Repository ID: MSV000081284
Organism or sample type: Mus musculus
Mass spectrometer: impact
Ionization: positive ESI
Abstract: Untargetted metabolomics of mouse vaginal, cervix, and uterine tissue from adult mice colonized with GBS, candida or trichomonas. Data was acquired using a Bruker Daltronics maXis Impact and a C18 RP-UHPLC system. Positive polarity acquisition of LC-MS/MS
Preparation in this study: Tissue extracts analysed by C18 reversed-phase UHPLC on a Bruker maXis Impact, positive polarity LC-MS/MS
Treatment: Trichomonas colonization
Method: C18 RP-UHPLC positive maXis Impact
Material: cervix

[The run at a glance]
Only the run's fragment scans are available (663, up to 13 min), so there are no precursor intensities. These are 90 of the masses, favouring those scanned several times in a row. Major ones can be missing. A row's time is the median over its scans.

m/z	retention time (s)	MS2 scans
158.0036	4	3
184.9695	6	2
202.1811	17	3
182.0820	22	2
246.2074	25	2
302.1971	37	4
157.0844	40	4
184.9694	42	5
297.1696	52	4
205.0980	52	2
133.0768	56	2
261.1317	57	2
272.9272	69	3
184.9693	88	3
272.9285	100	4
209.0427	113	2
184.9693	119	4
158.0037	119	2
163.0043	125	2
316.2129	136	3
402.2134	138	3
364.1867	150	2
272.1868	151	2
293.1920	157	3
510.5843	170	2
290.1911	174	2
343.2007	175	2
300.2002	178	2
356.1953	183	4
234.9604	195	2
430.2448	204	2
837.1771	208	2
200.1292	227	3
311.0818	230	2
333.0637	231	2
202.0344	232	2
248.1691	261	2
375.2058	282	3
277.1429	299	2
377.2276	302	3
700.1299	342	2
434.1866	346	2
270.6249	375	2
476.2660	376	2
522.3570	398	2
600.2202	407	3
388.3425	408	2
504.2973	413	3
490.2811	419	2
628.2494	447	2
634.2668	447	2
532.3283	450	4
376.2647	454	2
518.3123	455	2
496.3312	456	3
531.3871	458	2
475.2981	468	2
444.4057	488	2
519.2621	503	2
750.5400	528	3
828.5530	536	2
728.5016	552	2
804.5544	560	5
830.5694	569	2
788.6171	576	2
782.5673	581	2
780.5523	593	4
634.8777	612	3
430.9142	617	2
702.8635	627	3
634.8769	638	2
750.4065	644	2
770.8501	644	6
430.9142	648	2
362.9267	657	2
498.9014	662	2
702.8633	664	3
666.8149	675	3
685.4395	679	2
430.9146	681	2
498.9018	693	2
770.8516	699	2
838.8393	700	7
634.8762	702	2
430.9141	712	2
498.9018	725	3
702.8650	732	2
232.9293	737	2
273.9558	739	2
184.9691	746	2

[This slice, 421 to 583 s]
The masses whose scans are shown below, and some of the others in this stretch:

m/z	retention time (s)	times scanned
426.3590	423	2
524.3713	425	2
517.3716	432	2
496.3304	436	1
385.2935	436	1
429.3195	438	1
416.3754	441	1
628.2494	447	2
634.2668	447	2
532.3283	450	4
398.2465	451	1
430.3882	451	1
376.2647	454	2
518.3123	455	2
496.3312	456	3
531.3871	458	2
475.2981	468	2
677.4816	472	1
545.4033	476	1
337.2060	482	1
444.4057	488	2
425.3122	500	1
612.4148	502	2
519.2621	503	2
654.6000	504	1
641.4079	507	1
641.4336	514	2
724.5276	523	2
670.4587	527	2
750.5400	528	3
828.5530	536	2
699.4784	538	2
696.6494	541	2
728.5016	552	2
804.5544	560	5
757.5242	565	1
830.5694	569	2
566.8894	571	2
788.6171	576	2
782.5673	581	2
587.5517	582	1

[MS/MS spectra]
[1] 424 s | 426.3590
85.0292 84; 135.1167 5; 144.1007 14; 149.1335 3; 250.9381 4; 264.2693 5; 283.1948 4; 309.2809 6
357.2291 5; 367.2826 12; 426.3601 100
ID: The ion is C25H48NO4+. Estimated probability 1.00. Class: Fatty Acyls.
Fragment ions: m/z 85.0292 C4H5O2+; m/z 135.1167 C10H15+; m/z 149.1335 C11H17+; m/z 264.2693 C18H34N+; m/z 309.2809 C20H37O2+; m/z 426.3601 C25H48NO4+ precursor

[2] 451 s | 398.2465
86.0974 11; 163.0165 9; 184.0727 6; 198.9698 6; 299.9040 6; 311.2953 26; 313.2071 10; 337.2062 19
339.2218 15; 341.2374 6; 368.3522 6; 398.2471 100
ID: The ion is C26H33NNaO+. Another ion of the same compound would help confirm this.

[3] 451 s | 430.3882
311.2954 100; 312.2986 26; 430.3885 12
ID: [M]+ of C25H52NO4; a weak lead is bis(2-hydroxyethyl)-methyl-(2-octadecanoyloxyethyl)azanium, CCCCCCCCCCCCCCCCCC(=O)OCC[N+](C)(CCO)CCO or something close to it. Estimated probability 0.62.
Fragment ions: m/z 311.2954 C20H39O2+; m/z 430.3885 C25H52NO4+ precursor

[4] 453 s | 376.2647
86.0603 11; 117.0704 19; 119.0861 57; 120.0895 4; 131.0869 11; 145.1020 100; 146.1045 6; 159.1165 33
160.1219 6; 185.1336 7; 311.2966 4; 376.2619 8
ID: Likely formula C26H33NO ([M+H]+, ion C26H34NO+). Estimated probability 0.87.
Fragment ions: m/z 86.0603 C4H8NO+; m/z 117.0704 C9H9+; m/z 119.0861 C9H11+; m/z 131.0869 C10H11+; m/z 145.1020 C11H13+; m/z 159.1165 C12H15+; m/z 185.1336 C14H17+; m/z 376.2619 C26H34NO+ precursor

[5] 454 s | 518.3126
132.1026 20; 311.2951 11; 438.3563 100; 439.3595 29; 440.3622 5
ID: Likely formula C24H49NO7S ([M+Na]+, ion C24H49NNaO7S+). Estimated probability 0.89.
Possible structures for C24H49NO7S [M+Na]+ (probability): 21% CCCCCCCCCCCCCCCCCC(=O)OCCN(CCO)CCOS(=O)(=O)O (in silico); 79% other
Fragment ions: m/z 132.1026 C6H14NO2+; m/z 311.2951 C20H39O2+; m/z 438.3563 C24H49NNaO4+

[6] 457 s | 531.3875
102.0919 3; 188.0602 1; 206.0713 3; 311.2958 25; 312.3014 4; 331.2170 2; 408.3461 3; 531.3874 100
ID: Ion formula probably C27H56NaO8+. Estimated probability 0.72. Class: Organooxygen compounds. Another ion of the same compound would help confirm this.
Fragment ions: m/z 311.2958 C20H39O2+; m/z 531.3874 C27H56NaO8+ precursor

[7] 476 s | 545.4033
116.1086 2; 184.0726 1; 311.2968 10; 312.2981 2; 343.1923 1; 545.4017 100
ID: [M+Na]+ of C28H58O8; a weak lead is CCCCCCCCCCCCCCOCCOCCOCCOCCOCCOCCOCCO or something close to it. Another ion of the same compound would help confirm this. Estimated probability 0.50.
Fragment ions: m/z 311.2968 C20H39O2+; m/z 545.4017 C28H58NaO8+ precursor

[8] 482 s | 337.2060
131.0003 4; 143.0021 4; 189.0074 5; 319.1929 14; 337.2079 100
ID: Likely formula C19H29ClN2O ([M+H]+, ion C19H30ClN2O+). A better scan would help confirm this. Estimated probability 0.73.
Possible structures for C19H29ClN2O [M+H]+ (probability): 37% CN1CCN(CC(c2cccc(Cl)c2)C2(O)CCCCC2)CC1; 63% other
Fragment ions: m/z 131.0003 C4H4ClN2O+; m/z 143.0021 C5H4ClN2O+; m/z 319.1929 C19H28ClN2+; m/z 337.2079 C19H30ClN2O+ precursor

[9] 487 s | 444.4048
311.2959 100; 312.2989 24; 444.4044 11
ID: Ion formula probably C26H54NO4+. Estimated probability 0.73.
Fragment ions: m/z 311.2959 C20H39O2+; m/z 444.4044 C26H54NO4+ precursor

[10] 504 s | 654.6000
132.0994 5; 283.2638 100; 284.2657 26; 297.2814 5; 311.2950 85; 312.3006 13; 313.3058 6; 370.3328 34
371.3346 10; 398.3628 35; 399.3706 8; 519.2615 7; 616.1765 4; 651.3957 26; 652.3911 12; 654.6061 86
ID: Ion formula probably C40H80NO5+. A better scan would help confirm this. Estimated probability 0.59.
Possible structures for C40H79NO5 [M+H]+ (probability): 12% CCCCCCCCCCCCCCCCCC(=O)OCCN(CCO)CCOC(=O)CCCCCCCCCCCCCCC (in silico); 88% other
Fragment ions: m/z 283.2638 C18H35O2+; m/z 297.2814 C19H37O2+; m/z 311.2950 C20H39O2+; m/z 370.3328 C22H44NO3+; m/z 398.3628 C24H48NO3+; m/z 654.6061 C40H80NO5+ precursor

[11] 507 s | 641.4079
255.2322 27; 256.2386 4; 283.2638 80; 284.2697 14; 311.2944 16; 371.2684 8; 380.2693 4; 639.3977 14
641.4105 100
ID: Ion formula probably C36H58NaO8+. A better scan would help confirm this. Estimated probability 0.72.
Fragment ions: m/z 255.2322 C16H31O2+; m/z 283.2638 C18H35O2+; m/z 311.2944 C20H39O2+; m/z 641.4105 C36H58NaO8+ precursor

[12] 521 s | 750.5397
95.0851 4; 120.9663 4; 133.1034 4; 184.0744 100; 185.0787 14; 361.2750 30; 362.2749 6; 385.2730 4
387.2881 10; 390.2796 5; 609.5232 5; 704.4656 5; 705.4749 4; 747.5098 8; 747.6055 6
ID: Ion formula probably C43H77NO7P+. A better scan would help confirm this. Estimated probability 0.64.
Fragment ions: m/z 95.0851 C7H11+; m/z 184.0744 C5H15NO4P+; m/z 361.2750 C23H37O3+; m/z 387.2881 C25H39O3+

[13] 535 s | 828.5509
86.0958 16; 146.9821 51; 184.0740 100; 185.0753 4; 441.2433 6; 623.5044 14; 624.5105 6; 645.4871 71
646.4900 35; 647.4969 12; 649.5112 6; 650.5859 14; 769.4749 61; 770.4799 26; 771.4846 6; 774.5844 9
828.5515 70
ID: Ion formula probably C46H80NNaO8P+. Estimated probability 0.89. Class: Glycerophospholipids.
Fragment ions: m/z 86.0958 C5H12N+; m/z 146.9821 C2H5NaO4P+; m/z 769.4749 C43H71NaO8P+; m/z 828.5515 C46H80NNaO8P+ precursor

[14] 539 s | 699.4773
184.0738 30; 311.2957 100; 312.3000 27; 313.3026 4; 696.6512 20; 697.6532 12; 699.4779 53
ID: Ion formula probably C37H68N2O8P+.
Fragment ions: m/z 184.0738 C5H15NO4P+; m/z 311.2957 C20H39O2+; m/z 699.4779 C37H68N2O8P+ precursor

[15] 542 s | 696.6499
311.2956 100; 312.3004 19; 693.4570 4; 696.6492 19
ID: Ion formula probably C43H86NO5+. Estimated probability 0.61.
Possible structures for C43H86NO5 [M]+ (probability): 48% 2-hydroxyethyl-methyl-bis(2-octadecanoyloxyethyl)azanium, CCCCCCCCCCCCCCCCCC(=O)OCC[N+](C)(CCO)CCOC(=O)CCCCCCCCCCCCCCCCC; 52% other
Fragment ions: m/z 311.2956 C20H39O2+; m/z 696.6492 C43H86NO5+ precursor

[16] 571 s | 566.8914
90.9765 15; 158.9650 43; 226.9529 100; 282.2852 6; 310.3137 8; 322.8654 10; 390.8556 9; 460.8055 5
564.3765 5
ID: Likely salt cluster ion. Estimated probability 0.80.

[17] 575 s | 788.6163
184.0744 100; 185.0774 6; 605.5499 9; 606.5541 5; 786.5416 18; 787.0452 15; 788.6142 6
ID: Likely formula C44H86NO8P ([M+H]+, ion C44H87NO8P+). Estimated probability 0.97. Class: Glycerophospholipids.
Fragment ions: m/z 184.0744 C5H15NO4P+; m/z 788.6142 C44H87NO8P+ precursor

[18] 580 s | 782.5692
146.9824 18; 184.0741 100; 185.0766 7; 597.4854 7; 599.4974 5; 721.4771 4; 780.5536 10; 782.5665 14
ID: Ion formula probably C44H81NO8P+. Estimated probability 0.70. Class: Glycerophospholipids.
Fragment ions: m/z 184.0741 C5H15NO4P+; m/z 782.5665 C44H81NO8P+ precursor

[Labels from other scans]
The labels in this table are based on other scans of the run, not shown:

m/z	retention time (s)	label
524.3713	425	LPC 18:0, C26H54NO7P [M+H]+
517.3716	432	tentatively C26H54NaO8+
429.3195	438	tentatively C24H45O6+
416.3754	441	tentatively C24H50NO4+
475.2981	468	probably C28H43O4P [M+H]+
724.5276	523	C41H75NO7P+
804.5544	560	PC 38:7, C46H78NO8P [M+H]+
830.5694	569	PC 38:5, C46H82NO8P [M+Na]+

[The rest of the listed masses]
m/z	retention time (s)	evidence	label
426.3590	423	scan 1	C25H48NO4+
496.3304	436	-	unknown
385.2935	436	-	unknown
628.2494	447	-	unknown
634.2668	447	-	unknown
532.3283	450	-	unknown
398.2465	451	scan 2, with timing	probably [M+Na]+ of the molecule that gives 376.2647 (C26H33NO)
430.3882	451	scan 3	tentatively bis(2-hydroxyethyl)-methyl-(2-octadecanoyloxyethyl)azanium or an isomer, C25H52NO4 [M]+, usually a lab contaminant
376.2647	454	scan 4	probably C26H33NO [M+H]+
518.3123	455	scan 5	probably C24H49NO7S [M+Na]+
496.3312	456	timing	probably [M+H]+ of the molecule that gives 518.3123 (C24H49NO7S)
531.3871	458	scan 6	tentatively C27H56NaO8+
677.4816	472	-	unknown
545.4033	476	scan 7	tentatively CCCCCCCCCCCCCCOCCOCCOCCOCCOCCOCCOCCO or an isomer, C28H58O8 [M+Na]+, usually a lab contaminant
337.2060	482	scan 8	probably C19H29ClN2O [M+H]+
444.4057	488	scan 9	tentatively C26H54NO4+
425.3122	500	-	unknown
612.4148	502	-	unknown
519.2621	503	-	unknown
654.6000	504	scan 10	tentatively C40H80NO5+
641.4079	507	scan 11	tentatively C36H58NaO8+
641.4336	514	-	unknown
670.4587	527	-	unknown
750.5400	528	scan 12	tentatively C43H77NO7P+
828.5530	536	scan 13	tentatively C46H80NNaO8P+
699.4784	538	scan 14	tentatively C37H68N2O8P+
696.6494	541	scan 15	tentatively C43H86NO5+
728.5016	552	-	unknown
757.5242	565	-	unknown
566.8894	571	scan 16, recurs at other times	probably a salt cluster ion (perhaps background, or a peak's tail)
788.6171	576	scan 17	probably C44H86NO8P [M+H]+
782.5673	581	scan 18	tentatively C44H81NO8P+
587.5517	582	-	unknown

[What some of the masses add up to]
- At 454 s, 2 masses probably come from one molecule, C26H33NO: 376.2647 [M+H]+ and 398.2465 [M+Na]+.
- At 455 s, 2 masses probably come from one molecule, C24H49NO7S: 518.3123 [M+Na]+ and 496.3312 [M+H]+.